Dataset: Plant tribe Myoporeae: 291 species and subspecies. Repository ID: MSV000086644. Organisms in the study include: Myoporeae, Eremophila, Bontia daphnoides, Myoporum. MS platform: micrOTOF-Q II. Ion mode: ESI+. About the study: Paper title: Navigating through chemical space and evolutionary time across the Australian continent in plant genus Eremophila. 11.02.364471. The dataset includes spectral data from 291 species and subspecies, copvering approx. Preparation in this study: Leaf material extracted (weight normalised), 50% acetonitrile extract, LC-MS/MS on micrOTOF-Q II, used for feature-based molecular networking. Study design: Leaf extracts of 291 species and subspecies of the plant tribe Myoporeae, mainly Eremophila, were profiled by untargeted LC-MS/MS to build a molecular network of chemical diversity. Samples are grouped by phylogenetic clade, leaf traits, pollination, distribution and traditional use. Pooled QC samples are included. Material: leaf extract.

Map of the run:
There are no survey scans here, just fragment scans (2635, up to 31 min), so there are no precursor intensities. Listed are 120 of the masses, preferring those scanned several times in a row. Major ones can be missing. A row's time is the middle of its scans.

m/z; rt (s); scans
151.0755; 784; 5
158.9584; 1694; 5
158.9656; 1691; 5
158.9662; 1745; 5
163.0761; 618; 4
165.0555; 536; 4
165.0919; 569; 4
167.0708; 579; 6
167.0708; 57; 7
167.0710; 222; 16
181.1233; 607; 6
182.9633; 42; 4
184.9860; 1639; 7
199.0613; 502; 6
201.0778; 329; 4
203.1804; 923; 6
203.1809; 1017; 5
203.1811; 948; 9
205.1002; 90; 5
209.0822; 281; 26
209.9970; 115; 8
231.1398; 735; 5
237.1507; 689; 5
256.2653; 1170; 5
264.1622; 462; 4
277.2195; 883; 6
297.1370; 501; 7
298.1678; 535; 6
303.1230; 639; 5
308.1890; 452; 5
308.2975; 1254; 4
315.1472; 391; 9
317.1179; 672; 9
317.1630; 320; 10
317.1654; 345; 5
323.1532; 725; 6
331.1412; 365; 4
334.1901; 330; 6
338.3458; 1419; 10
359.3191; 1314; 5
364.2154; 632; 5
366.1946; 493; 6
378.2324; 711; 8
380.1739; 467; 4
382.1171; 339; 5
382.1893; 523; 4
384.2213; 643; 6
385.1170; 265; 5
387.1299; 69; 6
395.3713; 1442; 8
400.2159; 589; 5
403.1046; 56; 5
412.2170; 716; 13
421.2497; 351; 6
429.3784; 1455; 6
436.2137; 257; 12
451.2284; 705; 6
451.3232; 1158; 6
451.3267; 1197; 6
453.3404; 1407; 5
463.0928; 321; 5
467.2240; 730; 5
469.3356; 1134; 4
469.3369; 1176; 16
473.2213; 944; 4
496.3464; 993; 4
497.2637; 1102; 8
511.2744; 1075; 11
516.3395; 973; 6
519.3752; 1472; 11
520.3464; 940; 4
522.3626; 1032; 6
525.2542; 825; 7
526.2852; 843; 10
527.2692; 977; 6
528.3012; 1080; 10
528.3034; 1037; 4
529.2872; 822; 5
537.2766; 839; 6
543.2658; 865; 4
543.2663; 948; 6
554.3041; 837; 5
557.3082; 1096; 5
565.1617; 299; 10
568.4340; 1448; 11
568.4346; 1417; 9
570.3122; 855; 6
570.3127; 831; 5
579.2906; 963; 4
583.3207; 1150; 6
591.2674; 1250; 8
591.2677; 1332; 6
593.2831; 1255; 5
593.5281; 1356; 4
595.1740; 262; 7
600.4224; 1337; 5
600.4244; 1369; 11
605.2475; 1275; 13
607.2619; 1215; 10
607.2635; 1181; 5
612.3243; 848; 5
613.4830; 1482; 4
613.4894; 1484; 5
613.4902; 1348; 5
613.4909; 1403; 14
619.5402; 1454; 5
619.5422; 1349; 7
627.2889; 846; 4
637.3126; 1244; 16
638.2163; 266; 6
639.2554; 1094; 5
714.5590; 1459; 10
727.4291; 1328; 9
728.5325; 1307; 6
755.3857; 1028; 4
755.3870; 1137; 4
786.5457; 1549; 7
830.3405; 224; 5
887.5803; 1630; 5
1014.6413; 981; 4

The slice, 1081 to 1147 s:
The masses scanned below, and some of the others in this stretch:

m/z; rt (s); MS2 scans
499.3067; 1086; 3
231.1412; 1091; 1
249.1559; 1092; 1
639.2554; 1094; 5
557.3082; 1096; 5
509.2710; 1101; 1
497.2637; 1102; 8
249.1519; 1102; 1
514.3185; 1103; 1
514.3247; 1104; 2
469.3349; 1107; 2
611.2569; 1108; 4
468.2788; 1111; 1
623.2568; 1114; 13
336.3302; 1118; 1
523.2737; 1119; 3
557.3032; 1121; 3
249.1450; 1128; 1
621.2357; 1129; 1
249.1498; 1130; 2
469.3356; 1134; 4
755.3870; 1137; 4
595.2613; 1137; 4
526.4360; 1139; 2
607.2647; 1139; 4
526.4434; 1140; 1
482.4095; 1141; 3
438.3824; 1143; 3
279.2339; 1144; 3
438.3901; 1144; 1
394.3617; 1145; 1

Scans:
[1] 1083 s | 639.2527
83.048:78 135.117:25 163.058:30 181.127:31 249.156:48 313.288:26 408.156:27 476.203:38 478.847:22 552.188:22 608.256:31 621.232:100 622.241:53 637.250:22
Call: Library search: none. No confident formula. Fragments with one fitting formula: 135.117 C10H15+.

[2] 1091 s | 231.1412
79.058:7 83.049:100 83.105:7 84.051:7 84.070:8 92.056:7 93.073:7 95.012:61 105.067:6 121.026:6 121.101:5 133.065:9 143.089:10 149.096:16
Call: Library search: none. Ranked ion formulas (unconfirmed): C15H19O2+ 0.16.

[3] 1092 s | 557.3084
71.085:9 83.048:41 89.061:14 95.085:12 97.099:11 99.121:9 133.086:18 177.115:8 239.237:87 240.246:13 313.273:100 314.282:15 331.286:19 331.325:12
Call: Tentative composition C23H41N8O8+. This spectrum alone may not be enough to confirm it.
Structure candidates for C23H40N8O8 [M+H]+, most likely first: CC(NC(=O)CNC(=O)C1CCCN1C(=O)C(CCC(N)=O)NC(=O)CN)C(=O)NC(CCCCN)C(=O)O (in silico) (0.10); none of these (0.90)
Fragment ions: 71.085 = C5H11+; 83.048 = C5H7O+; 89.061 = C4H9O2+; 95.085 = C7H11+; 133.086 = C6H13O3+; 239.237 = C16H31O+

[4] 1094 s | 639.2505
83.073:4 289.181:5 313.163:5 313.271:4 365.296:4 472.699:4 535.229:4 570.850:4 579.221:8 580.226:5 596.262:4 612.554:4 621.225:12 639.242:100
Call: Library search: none. No confident formula. Mass differences fit C2H4O2 to 579.221.

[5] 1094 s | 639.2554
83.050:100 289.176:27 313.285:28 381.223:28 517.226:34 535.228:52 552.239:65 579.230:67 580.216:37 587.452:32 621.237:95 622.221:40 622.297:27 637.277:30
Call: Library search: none. No confident formula. Mass differences fit NH3 to 622.221, H2O to 621.237, C2H4O2 to 579.230. Fragments with one fitting formula: 83.050 C5H7O+.

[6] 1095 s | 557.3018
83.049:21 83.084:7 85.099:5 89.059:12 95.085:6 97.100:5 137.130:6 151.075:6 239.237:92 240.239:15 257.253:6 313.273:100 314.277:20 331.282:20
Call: A weak lead: SQMG 16:0, C25H48O11S, [M+H]+.
Fragment ions: 83.049 = C5H7O+; 83.084 = C6H11+; 89.059 = C4H9O2+; 95.085 = C7H11+; 97.100 = C7H13+; 151.075 = C9H11O2+; 239.237 = C16H31O+; 313.273 = C19H37O3+; 331.282 = C19H39O4+

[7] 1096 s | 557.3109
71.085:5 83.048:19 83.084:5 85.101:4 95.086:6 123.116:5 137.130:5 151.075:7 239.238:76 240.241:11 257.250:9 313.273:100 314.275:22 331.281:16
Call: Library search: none. No confident formula. Fragments with one fitting formula: 95.086 C7H11+, 83.084 C6H11+, 71.085 C5H11+.

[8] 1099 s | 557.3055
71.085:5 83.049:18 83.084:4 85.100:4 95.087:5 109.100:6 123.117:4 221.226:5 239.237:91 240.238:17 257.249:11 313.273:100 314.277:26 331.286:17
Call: A weak lead: SQMG 16:0, C25H48O11S, [M+H]+.
Fragment ions: 71.085 = C5H11+; 83.049 = C5H7O+; 83.084 = C6H11+; 109.100 = C8H13+; 221.226 = C16H29+; 239.237 = C16H31O+; 257.249 = C16H33O2+; 313.273 = C19H37O3+; 331.286 = C19H39O4+

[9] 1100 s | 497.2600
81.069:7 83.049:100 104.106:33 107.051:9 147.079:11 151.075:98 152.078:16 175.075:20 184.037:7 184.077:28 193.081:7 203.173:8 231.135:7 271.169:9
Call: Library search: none. No confident formula. Fragments with one fitting formula: 104.106 C5H14NO+. Possible markers: 104.106 (choline).

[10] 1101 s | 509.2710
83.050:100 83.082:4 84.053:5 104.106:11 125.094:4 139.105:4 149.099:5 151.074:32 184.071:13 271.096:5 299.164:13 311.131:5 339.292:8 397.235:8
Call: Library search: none. Ranked ion formulas (unconfirmed): C26H41N2O6S+ 0.13. Fragments with one fitting formula: 104.106 C5H14NO+.

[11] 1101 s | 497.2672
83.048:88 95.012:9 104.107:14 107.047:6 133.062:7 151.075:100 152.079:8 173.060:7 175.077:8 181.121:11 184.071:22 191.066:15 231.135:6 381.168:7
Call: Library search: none. Ranked ion formulas (unconfirmed): C28H37N2O6+ 0.12. Fragments with one fitting formula: 104.107 C5H14NO+.

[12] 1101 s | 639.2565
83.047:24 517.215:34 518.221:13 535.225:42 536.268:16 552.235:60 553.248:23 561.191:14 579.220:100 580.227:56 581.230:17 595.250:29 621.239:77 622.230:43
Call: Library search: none. Ranked ion formulas (unconfirmed): C31H40N2NaO11+ 0.11. Mass differences fit H2O to 621.239, C3H2O3 to 553.248.

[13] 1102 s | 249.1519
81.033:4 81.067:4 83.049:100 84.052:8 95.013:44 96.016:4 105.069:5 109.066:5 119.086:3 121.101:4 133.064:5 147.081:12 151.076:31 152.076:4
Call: Likely formula C15H20O3 ([M+H]+, ion C15H21O3+).
Structure candidates for C15H20O3 [M+H]+, most likely first: Dehydrongaione, CC(C)=CC(=O)CC1(C)CCC(c2ccoc2)O1 (0.15); 1-(furan-3-yl)-4,8-dimethylnon-7-ene-1,6-dione, CC(C)=CC(=O)CC(C)CCC(=O)c1ccoc1 (0.15); CC(C)=CC(=O)C1C(C)CCC1(O)c1ccoc1 (0.05); none of these (0.65)
Fragment ions: 81.033 = C5H5O+; 83.049 = C5H7O+; 95.013 = C5H3O2+; 105.069 = C8H9+; 121.101 = C9H13+; 133.064 = C9H9O+; 147.081 = C10H11O+; 151.076 = C9H11O2+

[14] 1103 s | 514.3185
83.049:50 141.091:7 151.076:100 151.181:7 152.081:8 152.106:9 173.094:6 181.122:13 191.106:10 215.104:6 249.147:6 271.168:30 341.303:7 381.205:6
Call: Likely formula C15H20O3 ([2M+NH4]+, ion C30H44NO6+). Another ion of the same compound would help confirm this.
Fragment ions: 83.049 = C5H7O+; 141.091 = C8H13O2+; 151.076 = C9H11O2+; 152.106 = C9H14NO+; 181.122 = C11H17O2+; 191.106 = C12H15O2+; 249.147 = C15H21O3+; 271.168 = C18H23O2+; 381.205 = C24H29O4+

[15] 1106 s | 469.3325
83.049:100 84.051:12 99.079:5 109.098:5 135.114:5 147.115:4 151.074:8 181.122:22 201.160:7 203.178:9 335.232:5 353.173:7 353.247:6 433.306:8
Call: Tentative composition C30H45O4+.
Fragment ions: 83.049 = C5H7O+; 99.079 = C6H11O+; 151.074 = C9H11O2+; 181.122 = C11H17O2+; 203.178 = C15H23+; 353.247 = C24H33O2+; 433.306 = C30H41O2+

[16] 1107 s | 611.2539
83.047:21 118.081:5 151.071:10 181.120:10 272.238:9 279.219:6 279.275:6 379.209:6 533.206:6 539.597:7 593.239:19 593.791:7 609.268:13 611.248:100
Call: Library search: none. No confident formula. Mass differences fit H2O to 593.239, C6H6 to 533.206.

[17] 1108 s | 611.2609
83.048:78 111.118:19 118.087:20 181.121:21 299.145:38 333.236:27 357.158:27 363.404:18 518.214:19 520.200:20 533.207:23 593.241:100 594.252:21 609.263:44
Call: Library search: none. No confident formula. Mass differences fit C6H6 to 533.207. Fragments with one fitting formula: 118.087 C5H12NO2+, 111.118 C8H15+.

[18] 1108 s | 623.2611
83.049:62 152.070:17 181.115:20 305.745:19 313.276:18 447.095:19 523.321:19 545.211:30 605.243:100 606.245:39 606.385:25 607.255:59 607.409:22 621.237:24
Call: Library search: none. Ranked ion formulas (unconfirmed): C27H43O16+ 0.17. Mass differences fit H2O to 605.243, C6H6 to 545.211.

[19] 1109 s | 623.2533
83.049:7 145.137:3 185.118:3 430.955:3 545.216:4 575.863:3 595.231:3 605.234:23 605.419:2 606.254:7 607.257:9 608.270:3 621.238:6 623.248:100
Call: Tentative composition C35H35N4O7+.

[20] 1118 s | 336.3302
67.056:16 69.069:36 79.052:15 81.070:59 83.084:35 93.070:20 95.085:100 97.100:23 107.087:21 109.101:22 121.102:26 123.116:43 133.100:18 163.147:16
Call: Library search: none. Ranked ion formulas (unconfirmed): C22H42NO+ 0.53. Top candidate: [M+H]+ of C22H41NO. Under C22H42NO+: assigned product ions: 163.147 C12H19+, 133.100 C10H13+, 123.116 C9H15+, 121.102 C9H13+, 109.101 C8H13+, 97.100 C7H13+, 95.085 C7H11+, 93.070 C7H9+, 83.084 C6H11+, 81.070 C6H9+, 69.069 C5H9+.

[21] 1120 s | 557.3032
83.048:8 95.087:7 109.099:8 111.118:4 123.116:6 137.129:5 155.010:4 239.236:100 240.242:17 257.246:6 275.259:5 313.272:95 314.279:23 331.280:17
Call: A weak lead: SQMG 16:0, C25H48O11S, [M+H]+.
Fragment ions: 83.048 = C5H7O+; 95.087 = C7H11+; 109.099 = C8H13+; 111.118 = C8H15+; 123.116 = C9H15+; 239.236 = C16H31O+; 257.246 = C16H33O2+; 275.259 = C16H35O3+; 313.272 = C19H37O3+

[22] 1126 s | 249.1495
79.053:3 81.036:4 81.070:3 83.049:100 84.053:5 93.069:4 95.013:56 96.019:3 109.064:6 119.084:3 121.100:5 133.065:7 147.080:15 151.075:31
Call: Likely formula C15H20O3 ([M+H]+, ion C15H21O3+).
Structure candidates for C15H20O3 [M+H]+, most likely first: Dehydrongaione, CC(C)=CC(=O)CC1(C)CCC(c2ccoc2)O1 (0.24); 1-(furan-3-yl)-4,8-dimethylnon-7-ene-1,6-dione, CC(C)=CC(=O)CC(C)CCC(=O)c1ccoc1 (0.08); CC(C)=CC(=O)C1C(C)CCC1(O)c1ccoc1 (0.07); none of these (0.61)
Fragment ions: 83.049 = C5H7O+; 95.013 = C5H3O2+; 109.064 = C7H9O+; 121.100 = C9H13+; 133.065 = C9H9O+; 147.080 = C10H11O+; 151.075 = C9H11O2+

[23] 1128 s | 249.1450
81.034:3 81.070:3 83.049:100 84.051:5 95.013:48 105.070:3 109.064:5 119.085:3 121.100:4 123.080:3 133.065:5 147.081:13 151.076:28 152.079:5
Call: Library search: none. Ranked ion formulas (unconfirmed): C10H21N2O5+ 0.17.

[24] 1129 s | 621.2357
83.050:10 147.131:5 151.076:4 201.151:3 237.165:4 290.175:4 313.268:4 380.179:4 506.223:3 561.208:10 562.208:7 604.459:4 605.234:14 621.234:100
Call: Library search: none. No confident formula. Mass differences fit C2H4O2 to 561.208. Fragments with one fitting formula: 83.050 C5H7O+.

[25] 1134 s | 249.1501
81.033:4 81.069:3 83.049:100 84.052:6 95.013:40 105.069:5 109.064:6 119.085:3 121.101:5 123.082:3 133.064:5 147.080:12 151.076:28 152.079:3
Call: Likely formula C15H20O3 ([M+H]+, ion C15H21O3+).
Structure candidates for C15H20O3 [M+H]+, most likely first: Dehydrongaione, CC(C)=CC(=O)CC1(C)CCC(c2ccoc2)O1 (0.24); 1-(furan-3-yl)-4,8-dimethylnon-7-ene-1,6-dione, CC(C)=CC(=O)CC(C)CCC(=O)c1ccoc1 (0.08); CC(C)=CC(=O)C1C(C)CCC1(O)c1ccoc1 (0.07); none of these (0.61)
Fragment ions: 83.049 = C5H7O+; 95.013 = C5H3O2+; 105.069 = C8H9+; 109.064 = C7H9O+; 121.101 = C9H13+; 133.064 = C9H9O+; 147.080 = C10H11O+; 151.076 = C9H11O2+

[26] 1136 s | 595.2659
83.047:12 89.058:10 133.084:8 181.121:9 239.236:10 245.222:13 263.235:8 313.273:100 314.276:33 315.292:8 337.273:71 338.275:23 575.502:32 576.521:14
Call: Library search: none. No confident formula.

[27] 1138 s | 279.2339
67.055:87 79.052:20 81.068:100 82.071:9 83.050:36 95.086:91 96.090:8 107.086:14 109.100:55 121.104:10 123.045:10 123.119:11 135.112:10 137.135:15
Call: Composition C18H31O2+; not identified further. Class: Fatty Acyls. This scan alone may not settle the call.
Fragment ions: 67.055 = C5H7+; 81.068 = C6H9+; 83.050 = C5H7O+; 95.086 = C7H11+; 107.086 = C8H11+; 109.100 = C8H13+; 123.045 = C7H7O2+

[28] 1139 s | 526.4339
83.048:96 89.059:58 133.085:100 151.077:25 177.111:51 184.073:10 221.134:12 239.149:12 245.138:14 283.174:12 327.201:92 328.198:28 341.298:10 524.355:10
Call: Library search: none. No confident formula. Fragments with one fitting formula: 89.059 C4H9O2+. Possible markers: 89.059 (polyethylene glycol unit).

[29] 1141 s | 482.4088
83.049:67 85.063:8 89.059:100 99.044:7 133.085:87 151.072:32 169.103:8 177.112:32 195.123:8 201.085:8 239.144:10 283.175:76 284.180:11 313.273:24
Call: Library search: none. No confident formula. Fragments with one fitting formula: 89.059 C4H9O2+. Possible markers: 89.059 (polyethylene glycol unit).

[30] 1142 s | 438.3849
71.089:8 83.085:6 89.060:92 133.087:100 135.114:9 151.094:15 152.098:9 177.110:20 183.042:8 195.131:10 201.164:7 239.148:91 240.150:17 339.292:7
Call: Likely formula C23H48O6 ([M+NH4]+, ion C23H52NO6+). Class: Organooxygen compounds.
Structure candidates for C23H48O6 [M+NH4]+, most likely first: 2-[2-[2-[2-(2-tridecoxyethoxy)ethoxy]ethoxy]ethoxy]ethanol, CCCCCCCCCCCCCOCCOCCOCCOCCOCCO (0.13); CCCCCCCCCCCC(C)OCCOCCOCCOCCOCCO (in silico) (0.08); CCCCCCCC(CCCCC)OCCOCCOCCOCCOCCO (0.03); none of these (0.76)
Fragment ions: 83.085 = C6H11+; 201.164 = C15H21+; 239.148 = C10H23O6+

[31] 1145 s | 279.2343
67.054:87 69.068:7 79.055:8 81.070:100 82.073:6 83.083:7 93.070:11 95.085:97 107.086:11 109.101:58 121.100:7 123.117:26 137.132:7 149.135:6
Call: [M+H]+ of FA 18:3, C18H30O2; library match, given at the level the spectrum supports. (fatty acid).
Fragment ions: 67.054 = C5H7+; 69.068 = C5H9+; 79.055 = C6H7+; 81.070 = C6H9+; 93.070 = C7H9+; 95.085 = C7H11+; 107.086 = C8H11+; 109.101 = C8H13+; 121.100 = C9H13+; 123.117 = C9H15+; 137.132 = C10H17+

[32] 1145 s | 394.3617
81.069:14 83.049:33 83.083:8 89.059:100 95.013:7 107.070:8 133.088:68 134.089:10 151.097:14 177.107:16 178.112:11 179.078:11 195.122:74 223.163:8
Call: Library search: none. No confident formula. Fragments with one fitting formula: 95.013 C5H3O2+, 89.059 C4H9O2+. Possible markers: 89.059 (polyethylene glycol unit).

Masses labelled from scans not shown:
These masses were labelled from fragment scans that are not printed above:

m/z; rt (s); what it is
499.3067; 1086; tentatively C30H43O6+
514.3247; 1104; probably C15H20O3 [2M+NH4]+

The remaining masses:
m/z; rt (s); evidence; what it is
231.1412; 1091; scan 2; unknown
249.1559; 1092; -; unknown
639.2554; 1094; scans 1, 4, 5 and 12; unknown
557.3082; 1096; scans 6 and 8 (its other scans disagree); tentatively SQMG 16:0, C25H48O11S [M+H]+
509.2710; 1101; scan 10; unknown
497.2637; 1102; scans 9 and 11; unknown
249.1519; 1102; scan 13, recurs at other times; probably C15H20O3 [M+H]+ (perhaps background, or a peak's tail)
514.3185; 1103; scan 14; probably C15H20O3 [2M+NH4]+
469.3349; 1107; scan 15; tentatively C30H45O4+
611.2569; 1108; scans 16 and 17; unknown
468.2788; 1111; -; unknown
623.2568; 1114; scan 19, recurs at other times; tentatively C35H35N4O7+ (perhaps background, or a peak's tail)
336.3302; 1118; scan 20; unknown
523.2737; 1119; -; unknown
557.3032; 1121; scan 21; tentatively SQMG 16:0, C25H48O11S [M+H]+
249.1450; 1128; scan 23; unknown
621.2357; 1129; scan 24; unknown
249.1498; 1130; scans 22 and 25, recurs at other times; probably C15H20O3 [M+H]+ (perhaps background, or a peak's tail)
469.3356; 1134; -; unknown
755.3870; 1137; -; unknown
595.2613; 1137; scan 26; unknown
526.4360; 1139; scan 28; unknown
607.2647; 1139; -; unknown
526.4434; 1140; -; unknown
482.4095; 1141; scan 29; unknown
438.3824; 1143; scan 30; probably C23H48O6 [M+NH4]+
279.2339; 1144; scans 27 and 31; putatively FA 18:3, C18H30O2 [M+H]+
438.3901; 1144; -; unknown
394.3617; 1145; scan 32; unknown